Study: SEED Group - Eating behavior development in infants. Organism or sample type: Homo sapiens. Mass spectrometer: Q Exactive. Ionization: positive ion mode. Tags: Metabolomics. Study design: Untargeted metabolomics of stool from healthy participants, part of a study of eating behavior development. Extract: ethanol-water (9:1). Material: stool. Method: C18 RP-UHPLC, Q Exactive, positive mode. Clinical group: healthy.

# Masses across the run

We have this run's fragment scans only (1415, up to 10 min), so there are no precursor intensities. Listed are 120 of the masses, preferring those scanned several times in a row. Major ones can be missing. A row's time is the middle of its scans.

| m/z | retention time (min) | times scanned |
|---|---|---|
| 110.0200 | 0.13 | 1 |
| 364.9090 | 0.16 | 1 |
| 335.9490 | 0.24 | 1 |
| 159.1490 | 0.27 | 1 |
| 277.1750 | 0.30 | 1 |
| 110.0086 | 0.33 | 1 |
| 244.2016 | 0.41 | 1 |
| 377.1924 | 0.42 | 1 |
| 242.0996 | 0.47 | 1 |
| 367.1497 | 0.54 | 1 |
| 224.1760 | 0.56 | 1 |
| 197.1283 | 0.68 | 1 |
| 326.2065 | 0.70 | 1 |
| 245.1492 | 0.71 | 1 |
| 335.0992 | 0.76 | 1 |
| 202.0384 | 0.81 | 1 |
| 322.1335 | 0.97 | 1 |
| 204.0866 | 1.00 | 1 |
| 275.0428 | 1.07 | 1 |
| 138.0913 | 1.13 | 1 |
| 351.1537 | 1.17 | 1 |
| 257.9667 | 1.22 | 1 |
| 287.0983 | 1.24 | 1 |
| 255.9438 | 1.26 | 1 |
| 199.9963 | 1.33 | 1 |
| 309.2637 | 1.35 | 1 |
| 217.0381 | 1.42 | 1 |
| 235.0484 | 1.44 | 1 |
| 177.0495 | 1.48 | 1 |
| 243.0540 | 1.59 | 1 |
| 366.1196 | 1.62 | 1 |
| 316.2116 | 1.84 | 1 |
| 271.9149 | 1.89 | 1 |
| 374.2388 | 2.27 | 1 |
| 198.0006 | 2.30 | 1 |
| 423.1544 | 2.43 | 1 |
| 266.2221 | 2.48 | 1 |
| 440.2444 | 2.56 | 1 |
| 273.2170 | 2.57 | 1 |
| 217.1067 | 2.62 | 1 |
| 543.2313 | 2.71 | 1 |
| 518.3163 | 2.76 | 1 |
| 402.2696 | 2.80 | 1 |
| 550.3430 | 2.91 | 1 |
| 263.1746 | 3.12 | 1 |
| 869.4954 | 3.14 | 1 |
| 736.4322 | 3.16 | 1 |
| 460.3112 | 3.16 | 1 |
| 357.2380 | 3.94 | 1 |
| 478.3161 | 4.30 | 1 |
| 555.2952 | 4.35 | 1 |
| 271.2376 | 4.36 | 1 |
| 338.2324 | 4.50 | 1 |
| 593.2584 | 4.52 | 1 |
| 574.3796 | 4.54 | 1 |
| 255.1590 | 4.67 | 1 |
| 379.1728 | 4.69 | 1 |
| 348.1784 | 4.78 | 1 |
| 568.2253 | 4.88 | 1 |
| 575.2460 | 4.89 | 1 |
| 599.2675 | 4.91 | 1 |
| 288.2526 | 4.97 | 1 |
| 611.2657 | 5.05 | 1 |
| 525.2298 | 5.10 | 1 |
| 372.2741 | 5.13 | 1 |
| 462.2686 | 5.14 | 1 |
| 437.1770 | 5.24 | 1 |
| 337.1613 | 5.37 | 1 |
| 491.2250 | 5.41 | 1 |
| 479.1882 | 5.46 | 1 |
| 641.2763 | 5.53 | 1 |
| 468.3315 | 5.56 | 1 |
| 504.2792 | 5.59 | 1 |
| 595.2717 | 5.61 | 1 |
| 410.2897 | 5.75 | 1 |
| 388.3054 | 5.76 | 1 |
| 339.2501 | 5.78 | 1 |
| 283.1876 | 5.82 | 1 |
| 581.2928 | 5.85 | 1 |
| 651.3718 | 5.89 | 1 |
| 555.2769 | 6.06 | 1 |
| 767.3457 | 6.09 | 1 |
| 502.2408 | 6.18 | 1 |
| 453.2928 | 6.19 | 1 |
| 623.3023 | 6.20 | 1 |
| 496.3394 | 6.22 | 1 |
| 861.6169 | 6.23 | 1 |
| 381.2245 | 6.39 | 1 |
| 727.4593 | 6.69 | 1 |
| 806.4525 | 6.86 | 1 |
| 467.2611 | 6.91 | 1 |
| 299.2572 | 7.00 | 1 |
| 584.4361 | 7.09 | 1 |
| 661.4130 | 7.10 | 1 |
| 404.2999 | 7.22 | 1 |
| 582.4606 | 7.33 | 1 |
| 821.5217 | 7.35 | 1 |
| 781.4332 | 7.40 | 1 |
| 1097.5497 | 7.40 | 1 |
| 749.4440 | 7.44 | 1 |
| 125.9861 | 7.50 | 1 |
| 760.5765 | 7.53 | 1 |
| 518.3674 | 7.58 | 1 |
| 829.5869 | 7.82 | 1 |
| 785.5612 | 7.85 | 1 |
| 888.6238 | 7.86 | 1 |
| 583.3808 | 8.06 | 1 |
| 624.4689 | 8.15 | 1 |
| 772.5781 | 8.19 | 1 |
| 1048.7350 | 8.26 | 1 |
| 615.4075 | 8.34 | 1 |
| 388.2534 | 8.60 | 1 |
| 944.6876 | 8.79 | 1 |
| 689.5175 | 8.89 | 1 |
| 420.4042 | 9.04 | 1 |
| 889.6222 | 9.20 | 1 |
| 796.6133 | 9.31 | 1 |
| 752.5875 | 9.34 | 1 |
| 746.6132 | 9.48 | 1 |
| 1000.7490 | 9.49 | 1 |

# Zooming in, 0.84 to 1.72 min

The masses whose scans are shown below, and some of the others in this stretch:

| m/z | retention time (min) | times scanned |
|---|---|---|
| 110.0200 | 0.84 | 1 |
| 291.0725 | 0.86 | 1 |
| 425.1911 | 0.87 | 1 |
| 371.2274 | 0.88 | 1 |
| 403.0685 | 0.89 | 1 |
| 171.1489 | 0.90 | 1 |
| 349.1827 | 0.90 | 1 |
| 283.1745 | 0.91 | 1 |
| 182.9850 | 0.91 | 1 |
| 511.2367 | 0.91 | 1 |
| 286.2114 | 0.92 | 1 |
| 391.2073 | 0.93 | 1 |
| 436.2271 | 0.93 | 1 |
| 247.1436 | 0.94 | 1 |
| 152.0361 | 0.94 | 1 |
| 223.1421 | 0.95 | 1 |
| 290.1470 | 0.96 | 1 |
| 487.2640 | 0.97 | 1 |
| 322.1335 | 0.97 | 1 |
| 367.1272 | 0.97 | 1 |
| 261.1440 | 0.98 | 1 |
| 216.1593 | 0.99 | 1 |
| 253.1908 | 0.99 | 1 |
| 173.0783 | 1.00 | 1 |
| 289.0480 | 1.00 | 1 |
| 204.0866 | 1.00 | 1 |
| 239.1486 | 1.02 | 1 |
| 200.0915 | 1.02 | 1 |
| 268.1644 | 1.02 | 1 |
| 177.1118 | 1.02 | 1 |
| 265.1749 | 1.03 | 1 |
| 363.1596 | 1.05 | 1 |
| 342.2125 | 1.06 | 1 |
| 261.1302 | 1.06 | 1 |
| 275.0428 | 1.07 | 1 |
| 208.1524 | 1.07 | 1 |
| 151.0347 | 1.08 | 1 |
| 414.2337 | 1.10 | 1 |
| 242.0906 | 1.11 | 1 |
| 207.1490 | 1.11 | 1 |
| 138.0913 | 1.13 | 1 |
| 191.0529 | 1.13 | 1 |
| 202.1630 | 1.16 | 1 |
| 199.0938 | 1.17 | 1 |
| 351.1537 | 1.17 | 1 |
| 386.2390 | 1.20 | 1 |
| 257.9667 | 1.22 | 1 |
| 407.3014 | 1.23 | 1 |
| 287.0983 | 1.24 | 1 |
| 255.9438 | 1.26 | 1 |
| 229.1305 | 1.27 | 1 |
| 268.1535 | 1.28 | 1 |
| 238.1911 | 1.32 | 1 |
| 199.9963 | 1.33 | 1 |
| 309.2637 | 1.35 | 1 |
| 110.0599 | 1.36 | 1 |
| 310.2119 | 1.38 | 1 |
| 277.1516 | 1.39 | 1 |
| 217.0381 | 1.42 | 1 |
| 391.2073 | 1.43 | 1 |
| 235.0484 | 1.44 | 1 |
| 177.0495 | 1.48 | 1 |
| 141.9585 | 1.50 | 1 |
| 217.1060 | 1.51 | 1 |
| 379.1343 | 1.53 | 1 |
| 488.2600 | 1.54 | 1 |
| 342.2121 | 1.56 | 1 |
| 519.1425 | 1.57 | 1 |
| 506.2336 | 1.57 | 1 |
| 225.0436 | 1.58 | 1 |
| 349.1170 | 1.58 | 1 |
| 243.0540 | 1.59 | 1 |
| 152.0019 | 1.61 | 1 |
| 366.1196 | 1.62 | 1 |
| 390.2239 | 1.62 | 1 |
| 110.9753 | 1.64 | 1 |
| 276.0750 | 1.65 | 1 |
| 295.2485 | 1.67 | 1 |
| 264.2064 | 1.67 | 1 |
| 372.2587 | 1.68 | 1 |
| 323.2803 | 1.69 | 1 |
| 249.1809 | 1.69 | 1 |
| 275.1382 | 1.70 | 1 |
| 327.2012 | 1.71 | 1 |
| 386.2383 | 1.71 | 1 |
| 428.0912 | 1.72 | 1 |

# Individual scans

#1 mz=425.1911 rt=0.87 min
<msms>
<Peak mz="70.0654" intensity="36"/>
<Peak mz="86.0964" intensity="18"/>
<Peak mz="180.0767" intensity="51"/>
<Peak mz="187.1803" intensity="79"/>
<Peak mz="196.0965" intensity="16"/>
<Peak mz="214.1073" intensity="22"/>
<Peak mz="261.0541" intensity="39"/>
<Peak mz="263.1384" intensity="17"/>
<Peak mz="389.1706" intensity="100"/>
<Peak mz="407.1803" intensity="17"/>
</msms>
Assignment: Likely formula C20H28N2O8 ([M+H]+, ion C20H29N2O8+). A better scan would help confirm this. Confidence 0.82.
Peak formulas, by exact mass:
407.1803 C20H27N2O7+ (loss of H2O)
389.1706 C20H25N2O6+ (loss of 2 H2O)
263.1384 C14H19N2O3+ (loss of C6H10O5)
214.1073 C10H16NO4+
196.0965 C10H14NO3+
187.1803 C10H23N2O+
86.0964 C5H12N+
70.0654 C4H8N+

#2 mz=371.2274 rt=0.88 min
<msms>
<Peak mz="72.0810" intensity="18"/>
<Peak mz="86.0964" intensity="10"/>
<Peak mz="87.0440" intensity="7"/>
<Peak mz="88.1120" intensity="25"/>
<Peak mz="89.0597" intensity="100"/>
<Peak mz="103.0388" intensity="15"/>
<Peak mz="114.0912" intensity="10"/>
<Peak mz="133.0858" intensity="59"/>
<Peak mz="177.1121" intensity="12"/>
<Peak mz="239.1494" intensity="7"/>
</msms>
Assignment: Small ions: 114.0912 C6H12NO+, 103.0388 C4H7O3+, 89.0597 C4H9O2+, 88.1120 C5H14N+, 87.0440 C4H7O2+, 86.0964 C5H12N+, 72.0810 C4H10N+. Commonly read as 89.0597 (polyethylene glycol unit), though other structures fit. Formula: undetermined. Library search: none.

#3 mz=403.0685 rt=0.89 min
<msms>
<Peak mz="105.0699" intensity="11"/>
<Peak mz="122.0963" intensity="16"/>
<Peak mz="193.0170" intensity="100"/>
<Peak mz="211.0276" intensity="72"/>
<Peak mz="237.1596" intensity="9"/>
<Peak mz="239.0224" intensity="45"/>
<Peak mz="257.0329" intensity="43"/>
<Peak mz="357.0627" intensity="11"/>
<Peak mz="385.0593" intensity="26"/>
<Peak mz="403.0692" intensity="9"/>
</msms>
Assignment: Neutral losses: H2O to 385.0593, CH2O2 to 357.0627. Small ions: 122.0963 C8H12N+, 105.0699 C8H9+. Tentative formulas, best first: C19H16ClN2O6+, score 0.47. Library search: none.

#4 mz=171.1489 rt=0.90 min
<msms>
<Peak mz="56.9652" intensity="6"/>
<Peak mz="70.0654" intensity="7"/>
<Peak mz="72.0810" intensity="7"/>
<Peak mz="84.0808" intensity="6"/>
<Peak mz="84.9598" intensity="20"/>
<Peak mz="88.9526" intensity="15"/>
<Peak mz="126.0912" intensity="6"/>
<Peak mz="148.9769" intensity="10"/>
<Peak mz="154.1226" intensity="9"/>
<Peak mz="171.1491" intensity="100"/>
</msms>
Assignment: Likely formula C9H18N2O ([M+H]+, ion C9H19N2O+).

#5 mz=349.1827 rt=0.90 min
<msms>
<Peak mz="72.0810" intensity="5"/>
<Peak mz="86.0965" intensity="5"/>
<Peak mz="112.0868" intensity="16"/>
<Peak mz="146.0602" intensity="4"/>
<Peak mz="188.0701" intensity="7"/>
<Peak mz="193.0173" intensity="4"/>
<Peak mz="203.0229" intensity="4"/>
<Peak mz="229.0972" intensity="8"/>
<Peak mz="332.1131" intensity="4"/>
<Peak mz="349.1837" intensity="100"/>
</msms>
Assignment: Small ions: 112.0868 C5H10N3+, 86.0965 C5H12N+, 72.0810 C4H10N+. Commonly read as 86.0965 (leucine or isoleucine immonium), though other structures fit. Formula: undetermined. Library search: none.

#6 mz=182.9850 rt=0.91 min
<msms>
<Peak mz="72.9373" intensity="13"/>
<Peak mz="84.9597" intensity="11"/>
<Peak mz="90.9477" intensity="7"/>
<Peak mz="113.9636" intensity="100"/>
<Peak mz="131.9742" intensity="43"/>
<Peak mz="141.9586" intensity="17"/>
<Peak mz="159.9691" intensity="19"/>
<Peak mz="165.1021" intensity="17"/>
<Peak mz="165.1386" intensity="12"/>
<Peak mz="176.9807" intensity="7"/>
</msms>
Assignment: Likely inorganic or metal-containing ion. Confidence 0.80.

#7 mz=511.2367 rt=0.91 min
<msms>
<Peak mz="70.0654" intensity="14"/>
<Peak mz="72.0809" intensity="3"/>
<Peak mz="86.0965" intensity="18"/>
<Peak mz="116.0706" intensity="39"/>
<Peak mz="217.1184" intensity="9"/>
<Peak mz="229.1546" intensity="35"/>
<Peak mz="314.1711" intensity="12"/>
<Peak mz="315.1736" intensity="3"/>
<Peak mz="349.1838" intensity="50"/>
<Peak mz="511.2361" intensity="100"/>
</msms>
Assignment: Neutral losses: C6H10O5 to 349.1838. Small ions: 116.0706 C5H10NO2+, 86.0965 C5H12N+, 72.0809 C4H10N+, 70.0654 C4H8N+. Commonly read as 86.0965 (leucine or isoleucine immonium), 70.0654 (proline immonium), though other structures fit. Tentative formulas, best first: C27H35N4O4S+, score 0.15. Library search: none.

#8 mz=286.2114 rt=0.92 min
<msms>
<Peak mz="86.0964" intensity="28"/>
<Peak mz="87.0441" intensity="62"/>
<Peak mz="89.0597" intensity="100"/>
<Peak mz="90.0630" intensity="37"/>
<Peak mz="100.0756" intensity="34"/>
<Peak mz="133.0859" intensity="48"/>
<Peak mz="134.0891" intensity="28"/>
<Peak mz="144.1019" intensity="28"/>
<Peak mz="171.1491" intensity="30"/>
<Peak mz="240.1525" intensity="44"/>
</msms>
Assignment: Best ion formula, uncertain: C14H28N3O3+. This ion alone may not settle the call. Confidence 0.63.
Peak formulas, by exact mass:
171.1491 C9H19N2O+ (loss of C5H9NO2)
144.1019 C7H14NO2+ (loss of C7H14N2O)
100.0756 C5H10NO+ (loss of C9H18N2O2)
87.0441 C4H7O2+ (loss of C10H21N3O)
86.0964 C5H12N+

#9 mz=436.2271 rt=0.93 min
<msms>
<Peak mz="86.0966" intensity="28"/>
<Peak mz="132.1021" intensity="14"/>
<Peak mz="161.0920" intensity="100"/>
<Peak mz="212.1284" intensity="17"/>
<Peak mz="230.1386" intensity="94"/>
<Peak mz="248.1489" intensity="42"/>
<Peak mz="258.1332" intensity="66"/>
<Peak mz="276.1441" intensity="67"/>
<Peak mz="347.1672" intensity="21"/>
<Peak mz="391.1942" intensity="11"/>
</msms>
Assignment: Small ions: 161.0920 C6H13N2O3+, 132.1021 C6H14NO2+, 86.0966 C5H12N+. Commonly read as 86.0966 (leucine or isoleucine immonium), though other structures fit. Formula: undetermined. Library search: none.

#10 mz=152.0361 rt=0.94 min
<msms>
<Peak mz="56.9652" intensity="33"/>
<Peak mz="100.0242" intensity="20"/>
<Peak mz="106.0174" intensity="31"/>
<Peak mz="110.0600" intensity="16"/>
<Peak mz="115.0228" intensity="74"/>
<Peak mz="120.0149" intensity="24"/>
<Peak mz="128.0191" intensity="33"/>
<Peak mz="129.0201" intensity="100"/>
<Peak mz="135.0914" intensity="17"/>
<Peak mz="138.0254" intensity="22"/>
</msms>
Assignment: Formula: undetermined. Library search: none.

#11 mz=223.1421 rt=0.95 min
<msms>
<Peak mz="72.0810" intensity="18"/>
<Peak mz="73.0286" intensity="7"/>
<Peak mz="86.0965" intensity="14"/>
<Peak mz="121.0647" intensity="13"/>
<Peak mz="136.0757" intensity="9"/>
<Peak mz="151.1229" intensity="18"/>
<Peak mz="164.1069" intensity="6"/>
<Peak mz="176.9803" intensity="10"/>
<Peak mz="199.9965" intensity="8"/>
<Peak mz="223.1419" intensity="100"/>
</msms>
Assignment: Small ions: 164.1069 C10H14NO+, 151.1229 C9H15N2+, 136.0757 C8H10NO+, 121.0647 C8H9O+, 86.0965 C5H12N+, 73.0286 C3H5O2+, 72.0810 C4H10N+. Commonly read as 136.0757 (tyrosine immonium), 86.0965 (leucine or isoleucine immonium), though other structures fit. Formula: undetermined. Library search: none.

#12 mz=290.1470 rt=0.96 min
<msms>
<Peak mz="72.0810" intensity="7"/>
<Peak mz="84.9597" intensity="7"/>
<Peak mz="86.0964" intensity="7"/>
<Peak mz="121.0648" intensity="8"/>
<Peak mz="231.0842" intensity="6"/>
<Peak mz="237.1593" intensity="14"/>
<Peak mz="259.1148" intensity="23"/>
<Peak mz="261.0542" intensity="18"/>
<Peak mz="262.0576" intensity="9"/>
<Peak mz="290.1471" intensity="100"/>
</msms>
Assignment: Best ion formula, uncertain: C13H21N3NaO3+. This ion alone may not settle the call.

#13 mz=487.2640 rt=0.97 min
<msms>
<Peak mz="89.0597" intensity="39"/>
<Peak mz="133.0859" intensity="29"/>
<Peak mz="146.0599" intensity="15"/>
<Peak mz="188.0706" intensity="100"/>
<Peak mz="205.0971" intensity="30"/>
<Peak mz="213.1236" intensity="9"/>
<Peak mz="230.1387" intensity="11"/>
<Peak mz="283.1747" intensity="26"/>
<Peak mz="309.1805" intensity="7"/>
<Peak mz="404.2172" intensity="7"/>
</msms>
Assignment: Tentative formulas, best first: C23H39N2O9+, score 0.60. Under C23H39N2O9+: fragments: 309.1805 C16H25N2O4+, 283.1747 C12H27O7+, 230.1387 C11H20NO4+, 213.1236 C10H17N2O3+, 205.0971 C11H13N2O2+, 188.0706 C11H10NO2+, 146.0599 C9H8NO+, 89.0597 C4H9O2+. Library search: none.

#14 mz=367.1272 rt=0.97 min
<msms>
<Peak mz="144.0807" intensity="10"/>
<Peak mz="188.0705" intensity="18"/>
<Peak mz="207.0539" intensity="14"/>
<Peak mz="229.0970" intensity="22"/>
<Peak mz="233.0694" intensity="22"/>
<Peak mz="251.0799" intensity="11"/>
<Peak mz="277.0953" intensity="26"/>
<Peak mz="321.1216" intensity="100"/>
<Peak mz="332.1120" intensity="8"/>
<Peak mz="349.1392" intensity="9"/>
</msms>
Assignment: Neutral losses: CH2O2 to 321.1216. Small ions: 144.0807 C10H10N+. Tentative formulas, best first: C12H23N4O7S+, score 0.17. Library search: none.

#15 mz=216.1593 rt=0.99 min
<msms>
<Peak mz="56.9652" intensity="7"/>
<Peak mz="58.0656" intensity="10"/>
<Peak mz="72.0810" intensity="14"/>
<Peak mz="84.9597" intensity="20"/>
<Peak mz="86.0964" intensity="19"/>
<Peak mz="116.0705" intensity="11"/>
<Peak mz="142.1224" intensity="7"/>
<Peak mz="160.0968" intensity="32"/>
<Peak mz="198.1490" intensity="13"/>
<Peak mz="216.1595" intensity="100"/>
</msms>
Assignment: Likely formula C11H21NO3 ([M+H]+, ion C11H22NO3+). Confidence 0.82.
Peak formulas, by exact mass:
216.1595 precursor
198.1490 C11H20NO2+ (loss of H2O)
160.0968 C7H14NO3+ (loss of C4H8)
142.1224 C8H16NO+ (loss of C3H6O2)
116.0705 C5H10NO2+ (loss of C6H12O)
86.0964 C5H12N+ (loss of C6H10O3)
72.0810 C4H10N+ (loss of C7H12O3)
58.0656 C3H8N+ (loss of C8H14O3)

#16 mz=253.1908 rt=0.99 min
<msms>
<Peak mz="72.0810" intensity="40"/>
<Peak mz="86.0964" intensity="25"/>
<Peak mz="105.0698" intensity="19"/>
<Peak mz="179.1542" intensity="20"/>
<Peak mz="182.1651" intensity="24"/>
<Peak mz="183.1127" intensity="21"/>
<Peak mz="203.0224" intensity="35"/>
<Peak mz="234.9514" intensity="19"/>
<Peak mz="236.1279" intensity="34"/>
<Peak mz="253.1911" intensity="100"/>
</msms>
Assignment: Small ions: 105.0698 C8H9+, 86.0964 C5H12N+, 72.0810 C4H10N+. Commonly read as 86.0964 (leucine or isoleucine immonium), though other structures fit. Formula: undetermined. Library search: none.

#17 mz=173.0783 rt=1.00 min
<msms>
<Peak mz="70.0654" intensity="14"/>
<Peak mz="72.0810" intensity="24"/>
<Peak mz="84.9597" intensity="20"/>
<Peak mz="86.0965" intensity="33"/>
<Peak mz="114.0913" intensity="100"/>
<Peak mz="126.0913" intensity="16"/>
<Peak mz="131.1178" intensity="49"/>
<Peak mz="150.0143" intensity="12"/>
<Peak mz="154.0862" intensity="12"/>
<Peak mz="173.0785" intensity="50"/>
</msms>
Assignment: Small ions: 70.0654 C4H8N+. Formula: undetermined. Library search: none.

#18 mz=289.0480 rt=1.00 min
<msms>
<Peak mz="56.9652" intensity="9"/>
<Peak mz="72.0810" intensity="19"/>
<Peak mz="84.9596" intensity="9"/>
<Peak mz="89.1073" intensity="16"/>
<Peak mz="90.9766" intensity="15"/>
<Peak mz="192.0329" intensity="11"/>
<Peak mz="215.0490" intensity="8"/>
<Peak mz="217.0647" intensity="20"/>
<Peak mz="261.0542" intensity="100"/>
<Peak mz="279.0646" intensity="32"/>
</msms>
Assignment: Neutral losses: CO to 261.0542. Small ions: 72.0810 C4H10N+. Formula: undetermined. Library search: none.

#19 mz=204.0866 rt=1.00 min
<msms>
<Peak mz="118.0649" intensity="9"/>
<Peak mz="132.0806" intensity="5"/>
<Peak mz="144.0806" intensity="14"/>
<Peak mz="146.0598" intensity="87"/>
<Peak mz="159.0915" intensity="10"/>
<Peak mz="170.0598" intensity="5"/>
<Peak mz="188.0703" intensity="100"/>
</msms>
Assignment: Composition C8H14NO5+; not identified further. A better scan would help confirm this. Much of the strong signal is not assigned to this ion.

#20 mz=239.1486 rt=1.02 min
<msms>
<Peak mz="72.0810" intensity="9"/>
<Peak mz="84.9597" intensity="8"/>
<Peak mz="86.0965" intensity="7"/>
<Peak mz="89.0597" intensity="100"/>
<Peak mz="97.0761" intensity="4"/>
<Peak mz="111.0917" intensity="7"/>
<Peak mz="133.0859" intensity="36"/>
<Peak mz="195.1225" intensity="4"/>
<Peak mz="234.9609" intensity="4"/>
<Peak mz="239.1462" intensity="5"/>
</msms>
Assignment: [M+H]+ of C10H22O6, probably pentaethylene glycol, OCCOCCOCCOCCOCCO. Confidence 0.84. Likely class: Organooxygen compounds.
Ranked candidates for C10H22O6 [M+H]+:
pentaethylene glycol, OCCOCCOCCOCCOCCO (0.84)
none of these (0.16)
Peak formulas, by exact mass:
239.1462 precursor
195.1225 C8H19O5+ (loss of C2H4O)
89.0597 C4H9O2+ (piece *CCOCCO)

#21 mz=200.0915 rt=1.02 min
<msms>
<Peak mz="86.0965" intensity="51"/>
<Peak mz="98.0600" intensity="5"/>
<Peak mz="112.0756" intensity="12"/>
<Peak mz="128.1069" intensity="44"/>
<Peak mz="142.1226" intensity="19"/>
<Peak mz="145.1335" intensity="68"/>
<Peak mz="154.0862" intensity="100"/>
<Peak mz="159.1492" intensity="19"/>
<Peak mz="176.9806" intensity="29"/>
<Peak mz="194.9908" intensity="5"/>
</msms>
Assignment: Best ion formula, uncertain: C9H14NO4+. Confidence 0.69.
Peak formulas, by exact mass:
154.0862 C8H12NO2+ (loss of CH2O2)
128.1069 C7H14NO+ (loss of C2O3)
112.0756 C6H10NO+ (loss of C3H4O3)
98.0600 C5H8NO+ (loss of C4H6O3)
86.0965 C5H12N+ (loss of C4H2O4)

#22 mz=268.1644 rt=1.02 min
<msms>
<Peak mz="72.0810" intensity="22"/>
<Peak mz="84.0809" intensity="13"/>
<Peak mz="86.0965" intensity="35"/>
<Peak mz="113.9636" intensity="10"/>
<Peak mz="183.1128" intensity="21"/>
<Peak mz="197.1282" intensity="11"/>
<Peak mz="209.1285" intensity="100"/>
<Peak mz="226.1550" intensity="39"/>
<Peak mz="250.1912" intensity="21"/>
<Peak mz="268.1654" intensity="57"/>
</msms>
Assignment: Best ion formula, uncertain: C13H22N3O3+. A better scan would help confirm this. Confidence 0.79.
Peak formulas, by exact mass:
268.1654 precursor
226.1550 C11H20N3O2+ (loss of C2H2O)
209.1285 C11H17N2O2+ (loss of C2H5NO)
197.1282 C10H17N2O2+ (loss of C3H5NO)
183.1128 C9H15N2O2+ (loss of C4H7NO)
86.0965 C5H12N+ (loss of C8H10N2O3)
84.0809 C5H10N+ (loss of C8H12N2O3)
72.0810 C4H10N+ (loss of C9H12N2O3)

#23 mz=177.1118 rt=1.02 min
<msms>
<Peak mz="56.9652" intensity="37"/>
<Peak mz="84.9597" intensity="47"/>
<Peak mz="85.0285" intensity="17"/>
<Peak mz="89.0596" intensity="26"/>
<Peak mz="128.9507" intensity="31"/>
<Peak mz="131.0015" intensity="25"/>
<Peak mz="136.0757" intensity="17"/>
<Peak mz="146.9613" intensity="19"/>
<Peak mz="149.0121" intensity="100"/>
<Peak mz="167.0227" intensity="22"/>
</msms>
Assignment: Small ions: 89.0596 C4H9O2+. Commonly read as 89.0596 (polyethylene glycol unit), though other structures fit. Formula: undetermined. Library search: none.

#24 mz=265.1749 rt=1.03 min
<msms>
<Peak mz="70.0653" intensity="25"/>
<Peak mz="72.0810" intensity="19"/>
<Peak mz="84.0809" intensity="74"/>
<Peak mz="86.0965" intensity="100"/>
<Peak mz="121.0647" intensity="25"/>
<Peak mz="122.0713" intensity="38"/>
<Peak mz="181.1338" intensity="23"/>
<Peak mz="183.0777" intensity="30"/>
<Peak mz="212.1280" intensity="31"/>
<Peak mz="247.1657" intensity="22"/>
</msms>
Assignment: Likely formula C11H24N2O5 ([M+H]+, ion C11H25N2O5+). Confidence 0.90. Likely class: Organooxygen compounds.
Ranked candidates for C11H24N2O5 [M+H]+:
NCCCCCNCC(=O)C(O)C(O)C(O)CO (in silico) (0.13)
NCCCCCNC(C=O)C(O)C(O)C(O)CO (in silico) (0.03)
none of these (0.84)
Peak formulas, by exact mass:
247.1657 C11H23N2O4+ (loss of H2O)
212.1280 C11H18NO3+ (loss of 2 H2O + NH3)
181.1338 C10H17N2O+
121.0647 C8H9O+
86.0965 C5H12N+ (loss of C6H13NO5)
84.0809 C5H10N+ (loss of C6H15NO5)
72.0810 C4H10N+ (loss of C7H15NO5)
70.0653 C4H8N+ (loss of C7H17NO5)

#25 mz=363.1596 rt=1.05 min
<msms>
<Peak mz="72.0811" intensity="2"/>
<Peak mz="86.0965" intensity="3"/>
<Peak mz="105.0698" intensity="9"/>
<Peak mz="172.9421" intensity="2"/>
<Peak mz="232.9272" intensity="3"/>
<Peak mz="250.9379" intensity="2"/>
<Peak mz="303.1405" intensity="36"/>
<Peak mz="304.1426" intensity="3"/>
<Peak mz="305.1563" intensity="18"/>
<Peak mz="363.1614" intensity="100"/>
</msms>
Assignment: Small ions: 105.0698 C8H9+, 86.0965 C5H12N+, 72.0811 C4H10N+. Formula: undetermined. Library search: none.

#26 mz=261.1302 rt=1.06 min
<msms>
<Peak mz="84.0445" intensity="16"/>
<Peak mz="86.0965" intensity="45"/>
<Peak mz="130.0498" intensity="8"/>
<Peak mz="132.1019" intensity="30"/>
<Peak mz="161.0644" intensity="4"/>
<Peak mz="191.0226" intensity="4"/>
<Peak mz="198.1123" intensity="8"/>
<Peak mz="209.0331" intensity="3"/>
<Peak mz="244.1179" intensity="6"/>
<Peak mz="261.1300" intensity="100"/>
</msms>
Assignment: Elutes with scan 20, and together they fit one molecule, C10H22O6, as [M+H]+ there and [M+Na]+ here. Without that clue: Small ions: 132.1019 C6H14NO2+, 86.0965 C5H12N+. Commonly read as 86.0965 (leucine or isoleucine immonium), though other structures fit. Formula: undetermined. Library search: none.

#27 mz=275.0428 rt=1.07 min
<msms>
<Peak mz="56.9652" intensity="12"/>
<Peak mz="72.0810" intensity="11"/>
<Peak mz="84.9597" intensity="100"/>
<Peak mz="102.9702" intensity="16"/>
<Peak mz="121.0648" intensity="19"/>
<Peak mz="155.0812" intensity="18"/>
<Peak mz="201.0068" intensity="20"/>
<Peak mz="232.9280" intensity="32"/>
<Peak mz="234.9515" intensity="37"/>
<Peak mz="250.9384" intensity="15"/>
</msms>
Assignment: Probably not a sample metabolite as such: calcium adduct ion, CaC9H15O7+. Confidence 0.76.

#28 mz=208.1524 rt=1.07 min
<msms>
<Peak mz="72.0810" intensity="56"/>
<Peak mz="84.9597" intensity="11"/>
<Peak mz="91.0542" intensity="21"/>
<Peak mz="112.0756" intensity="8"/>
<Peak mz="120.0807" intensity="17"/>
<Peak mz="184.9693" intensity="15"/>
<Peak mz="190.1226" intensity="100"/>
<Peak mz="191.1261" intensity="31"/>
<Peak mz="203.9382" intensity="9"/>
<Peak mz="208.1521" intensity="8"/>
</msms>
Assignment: Likely formula C12H18N2O ([M+H]+, ion C12H19N2O+). Confidence 0.93. Likely class: Benzene and substituted derivatives. The selected precursor is its M+1 isotope peak.

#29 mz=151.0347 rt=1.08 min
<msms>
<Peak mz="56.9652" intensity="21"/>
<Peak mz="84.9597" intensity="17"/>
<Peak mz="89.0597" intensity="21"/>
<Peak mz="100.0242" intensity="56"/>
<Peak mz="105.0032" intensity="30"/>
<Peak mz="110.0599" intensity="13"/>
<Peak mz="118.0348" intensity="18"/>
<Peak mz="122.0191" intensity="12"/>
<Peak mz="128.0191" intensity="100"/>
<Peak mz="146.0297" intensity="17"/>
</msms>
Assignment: Probably not a sample metabolite as such: magnesium adduct ion, MgC5H7N2O2+. A better scan would help confirm this. Confidence 0.77.

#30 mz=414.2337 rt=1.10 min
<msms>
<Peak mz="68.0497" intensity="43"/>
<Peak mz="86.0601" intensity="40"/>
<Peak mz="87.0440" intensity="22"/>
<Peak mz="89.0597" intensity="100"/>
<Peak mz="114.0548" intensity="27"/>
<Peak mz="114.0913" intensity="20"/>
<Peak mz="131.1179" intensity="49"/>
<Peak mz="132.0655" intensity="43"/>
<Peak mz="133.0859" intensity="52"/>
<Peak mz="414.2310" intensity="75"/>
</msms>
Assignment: Best ion formula, uncertain: C17H36NO10+. Confidence 0.56.
Peak formulas, by exact mass:
414.2310 precursor
132.0655 C5H10NO3+
114.0913 C6H12NO+
114.0548 C5H8NO2+
89.0597 C4H9O2+
87.0440 C4H7O2+
86.0601 C4H8NO+
68.0497 C4H6N+

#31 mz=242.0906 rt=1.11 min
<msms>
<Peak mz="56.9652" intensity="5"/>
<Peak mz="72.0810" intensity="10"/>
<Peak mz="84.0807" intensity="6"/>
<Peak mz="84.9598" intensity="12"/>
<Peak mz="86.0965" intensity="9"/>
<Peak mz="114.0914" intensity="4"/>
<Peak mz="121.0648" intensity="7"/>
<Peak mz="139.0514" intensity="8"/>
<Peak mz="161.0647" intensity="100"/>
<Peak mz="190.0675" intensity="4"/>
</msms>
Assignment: Small ions: 121.0648 C8H9O+, 86.0965 C5H12N+, 84.0807 C5H10N+, 72.0810 C4H10N+. Formula: undetermined. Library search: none.

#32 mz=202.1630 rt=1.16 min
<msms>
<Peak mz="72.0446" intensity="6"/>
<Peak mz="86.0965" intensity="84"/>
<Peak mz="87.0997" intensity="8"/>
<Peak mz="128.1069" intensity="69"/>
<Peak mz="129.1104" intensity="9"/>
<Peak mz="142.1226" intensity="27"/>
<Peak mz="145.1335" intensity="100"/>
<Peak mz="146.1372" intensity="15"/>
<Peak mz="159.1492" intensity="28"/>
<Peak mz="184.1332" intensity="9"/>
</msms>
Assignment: Likely formula C10H20N2O2 ([M+H]+, ion C10H21N2O2+). The selected precursor is its M+1 isotope peak. Confidence 0.93.

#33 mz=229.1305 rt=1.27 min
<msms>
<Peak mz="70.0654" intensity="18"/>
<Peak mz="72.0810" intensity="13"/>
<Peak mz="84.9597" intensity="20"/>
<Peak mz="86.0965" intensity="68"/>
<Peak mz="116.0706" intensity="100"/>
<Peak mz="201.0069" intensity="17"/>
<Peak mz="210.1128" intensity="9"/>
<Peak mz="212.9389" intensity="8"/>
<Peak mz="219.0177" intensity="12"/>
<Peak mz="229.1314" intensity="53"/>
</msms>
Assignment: Composition C12H18N2NaO+; not identified further. This ion alone may not settle the call.

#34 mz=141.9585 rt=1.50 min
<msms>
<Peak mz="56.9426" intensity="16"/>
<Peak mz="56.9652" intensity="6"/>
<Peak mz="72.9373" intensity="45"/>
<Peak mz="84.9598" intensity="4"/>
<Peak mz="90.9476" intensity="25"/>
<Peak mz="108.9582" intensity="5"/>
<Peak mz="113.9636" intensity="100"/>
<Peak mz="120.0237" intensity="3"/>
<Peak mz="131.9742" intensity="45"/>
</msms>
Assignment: Likely inorganic or metal-containing ion. Confidence 0.80.

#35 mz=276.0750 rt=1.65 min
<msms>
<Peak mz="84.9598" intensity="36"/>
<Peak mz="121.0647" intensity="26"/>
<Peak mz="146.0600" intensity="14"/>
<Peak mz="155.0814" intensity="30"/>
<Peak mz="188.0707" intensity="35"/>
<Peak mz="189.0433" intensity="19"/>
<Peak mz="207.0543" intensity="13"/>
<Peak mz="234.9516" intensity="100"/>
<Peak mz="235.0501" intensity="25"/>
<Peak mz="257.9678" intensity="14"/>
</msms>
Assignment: Small ions: 155.0814 C7H11N2O2+, 121.0647 C8H9O+. Formula: undetermined. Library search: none.

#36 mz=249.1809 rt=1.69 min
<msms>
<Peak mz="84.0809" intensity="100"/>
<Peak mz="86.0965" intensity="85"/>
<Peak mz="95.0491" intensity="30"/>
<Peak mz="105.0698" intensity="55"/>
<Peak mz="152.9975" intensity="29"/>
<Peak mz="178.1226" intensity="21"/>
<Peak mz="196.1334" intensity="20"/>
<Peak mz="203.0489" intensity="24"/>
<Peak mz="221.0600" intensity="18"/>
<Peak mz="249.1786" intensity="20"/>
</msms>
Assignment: Best ion formula, uncertain: C11H25N2O4+. Confidence 0.53.
Peak formulas, by exact mass:
249.1786 precursor
196.1334 C11H18NO2+ (loss of 2 H2O + NH3)
178.1226 C11H16NO+
105.0698 C8H9+
95.0491 C6H7O+
86.0965 C5H12N+ (loss of C6H13NO4)
84.0809 C5H10N+ (loss of C6H15NO4)

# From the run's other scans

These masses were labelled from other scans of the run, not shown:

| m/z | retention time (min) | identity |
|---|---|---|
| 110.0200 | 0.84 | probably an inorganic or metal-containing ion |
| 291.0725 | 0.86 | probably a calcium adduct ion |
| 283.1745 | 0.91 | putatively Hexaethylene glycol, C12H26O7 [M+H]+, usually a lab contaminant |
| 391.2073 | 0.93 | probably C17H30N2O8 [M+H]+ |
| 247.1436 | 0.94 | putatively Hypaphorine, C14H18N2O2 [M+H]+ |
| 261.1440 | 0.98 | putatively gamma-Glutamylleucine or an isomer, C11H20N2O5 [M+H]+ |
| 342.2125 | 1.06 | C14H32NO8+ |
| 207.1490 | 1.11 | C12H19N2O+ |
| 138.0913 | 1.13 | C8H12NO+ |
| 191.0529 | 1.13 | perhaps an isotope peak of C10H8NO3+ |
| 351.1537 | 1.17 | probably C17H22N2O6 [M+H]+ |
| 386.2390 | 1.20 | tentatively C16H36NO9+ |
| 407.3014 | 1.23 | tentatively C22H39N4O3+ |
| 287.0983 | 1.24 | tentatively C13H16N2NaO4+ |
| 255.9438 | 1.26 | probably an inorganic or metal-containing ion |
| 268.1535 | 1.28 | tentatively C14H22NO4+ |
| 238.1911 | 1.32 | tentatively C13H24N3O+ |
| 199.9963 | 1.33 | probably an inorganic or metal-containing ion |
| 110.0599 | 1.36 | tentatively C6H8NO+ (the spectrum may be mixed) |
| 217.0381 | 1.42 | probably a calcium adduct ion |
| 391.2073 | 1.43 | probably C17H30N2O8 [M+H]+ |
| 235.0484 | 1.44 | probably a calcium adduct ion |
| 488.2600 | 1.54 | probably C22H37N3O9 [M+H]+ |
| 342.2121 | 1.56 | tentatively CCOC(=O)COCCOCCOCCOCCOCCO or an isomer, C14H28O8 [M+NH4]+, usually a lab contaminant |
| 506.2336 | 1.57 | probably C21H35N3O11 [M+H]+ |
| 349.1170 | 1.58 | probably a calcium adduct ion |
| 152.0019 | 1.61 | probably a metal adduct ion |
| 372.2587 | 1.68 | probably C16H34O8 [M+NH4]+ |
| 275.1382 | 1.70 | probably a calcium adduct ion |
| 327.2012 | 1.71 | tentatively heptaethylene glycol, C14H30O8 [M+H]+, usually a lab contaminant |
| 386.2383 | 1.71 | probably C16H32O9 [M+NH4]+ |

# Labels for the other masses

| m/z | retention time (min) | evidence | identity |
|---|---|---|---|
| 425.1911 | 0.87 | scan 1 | probably C20H28N2O8 [M+H]+ |
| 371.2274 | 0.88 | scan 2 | no label |
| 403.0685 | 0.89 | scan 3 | no label |
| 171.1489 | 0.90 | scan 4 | probably C9H18N2O [M+H]+ |
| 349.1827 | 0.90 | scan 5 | no label |
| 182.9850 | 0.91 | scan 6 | probably an inorganic or metal-containing ion |
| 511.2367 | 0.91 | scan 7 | no label |
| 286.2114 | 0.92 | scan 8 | tentatively C14H28N3O3+ |
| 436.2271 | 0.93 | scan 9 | no label |
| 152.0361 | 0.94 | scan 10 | no label |
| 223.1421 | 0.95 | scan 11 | no label |
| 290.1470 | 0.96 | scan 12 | tentatively C13H21N3NaO3+ |
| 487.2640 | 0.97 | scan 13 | no label |
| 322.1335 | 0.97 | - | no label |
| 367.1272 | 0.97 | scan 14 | no label |
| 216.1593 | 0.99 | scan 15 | probably C11H21NO3 [M+H]+ |
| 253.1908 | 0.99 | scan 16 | no label |
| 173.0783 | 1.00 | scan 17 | no label |
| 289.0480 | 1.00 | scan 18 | no label |
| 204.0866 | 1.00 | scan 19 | probably C8H14NO5+ (the spectrum may be mixed) |
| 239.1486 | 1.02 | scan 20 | likely pentaethylene glycol, C10H22O6 [M+H]+, usually a lab contaminant |
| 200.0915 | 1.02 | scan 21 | tentatively C9H14NO4+ |
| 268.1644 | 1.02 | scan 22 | tentatively C13H22N3O3+ |
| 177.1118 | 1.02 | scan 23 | no label |
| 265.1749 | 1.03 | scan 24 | probably C11H24N2O5 [M+H]+ |
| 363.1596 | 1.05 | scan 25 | no label |
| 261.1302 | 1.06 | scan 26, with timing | probably [M+Na]+ of the molecule that gives 239.1486 (likely pentaethylene glycol), usually a lab contaminant |
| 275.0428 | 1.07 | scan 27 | probably a calcium adduct ion |
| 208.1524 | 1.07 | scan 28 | perhaps an isotope peak of C12H19N2O+ |
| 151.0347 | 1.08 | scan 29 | probably a magnesium adduct ion |
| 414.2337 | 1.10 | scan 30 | tentatively C17H36NO10+ |
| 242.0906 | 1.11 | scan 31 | no label |
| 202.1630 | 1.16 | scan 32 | perhaps an isotope peak of C10H21N2O2+ |
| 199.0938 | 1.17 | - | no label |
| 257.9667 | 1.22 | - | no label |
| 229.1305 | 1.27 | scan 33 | probably C12H18N2NaO+ |
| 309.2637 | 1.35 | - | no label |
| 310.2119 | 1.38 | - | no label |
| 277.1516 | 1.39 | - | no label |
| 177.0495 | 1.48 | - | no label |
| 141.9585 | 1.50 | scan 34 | probably an inorganic or metal-containing ion |
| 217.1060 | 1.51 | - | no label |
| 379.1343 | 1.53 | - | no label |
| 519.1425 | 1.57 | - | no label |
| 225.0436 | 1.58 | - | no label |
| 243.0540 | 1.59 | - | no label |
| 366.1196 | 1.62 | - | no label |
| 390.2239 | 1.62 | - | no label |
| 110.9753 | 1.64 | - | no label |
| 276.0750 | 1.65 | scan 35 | no label |
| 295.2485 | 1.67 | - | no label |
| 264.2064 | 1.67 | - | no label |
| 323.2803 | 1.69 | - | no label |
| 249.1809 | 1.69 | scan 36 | tentatively C11H25N2O4+ |
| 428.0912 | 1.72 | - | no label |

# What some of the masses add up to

- At 1.02 min, 2 masses probably come from one molecule, likely pentaethylene glycol (C10H22O6), usually a lab contaminant: 239.1486 [M+H]+ and 261.1302 [M+Na]+.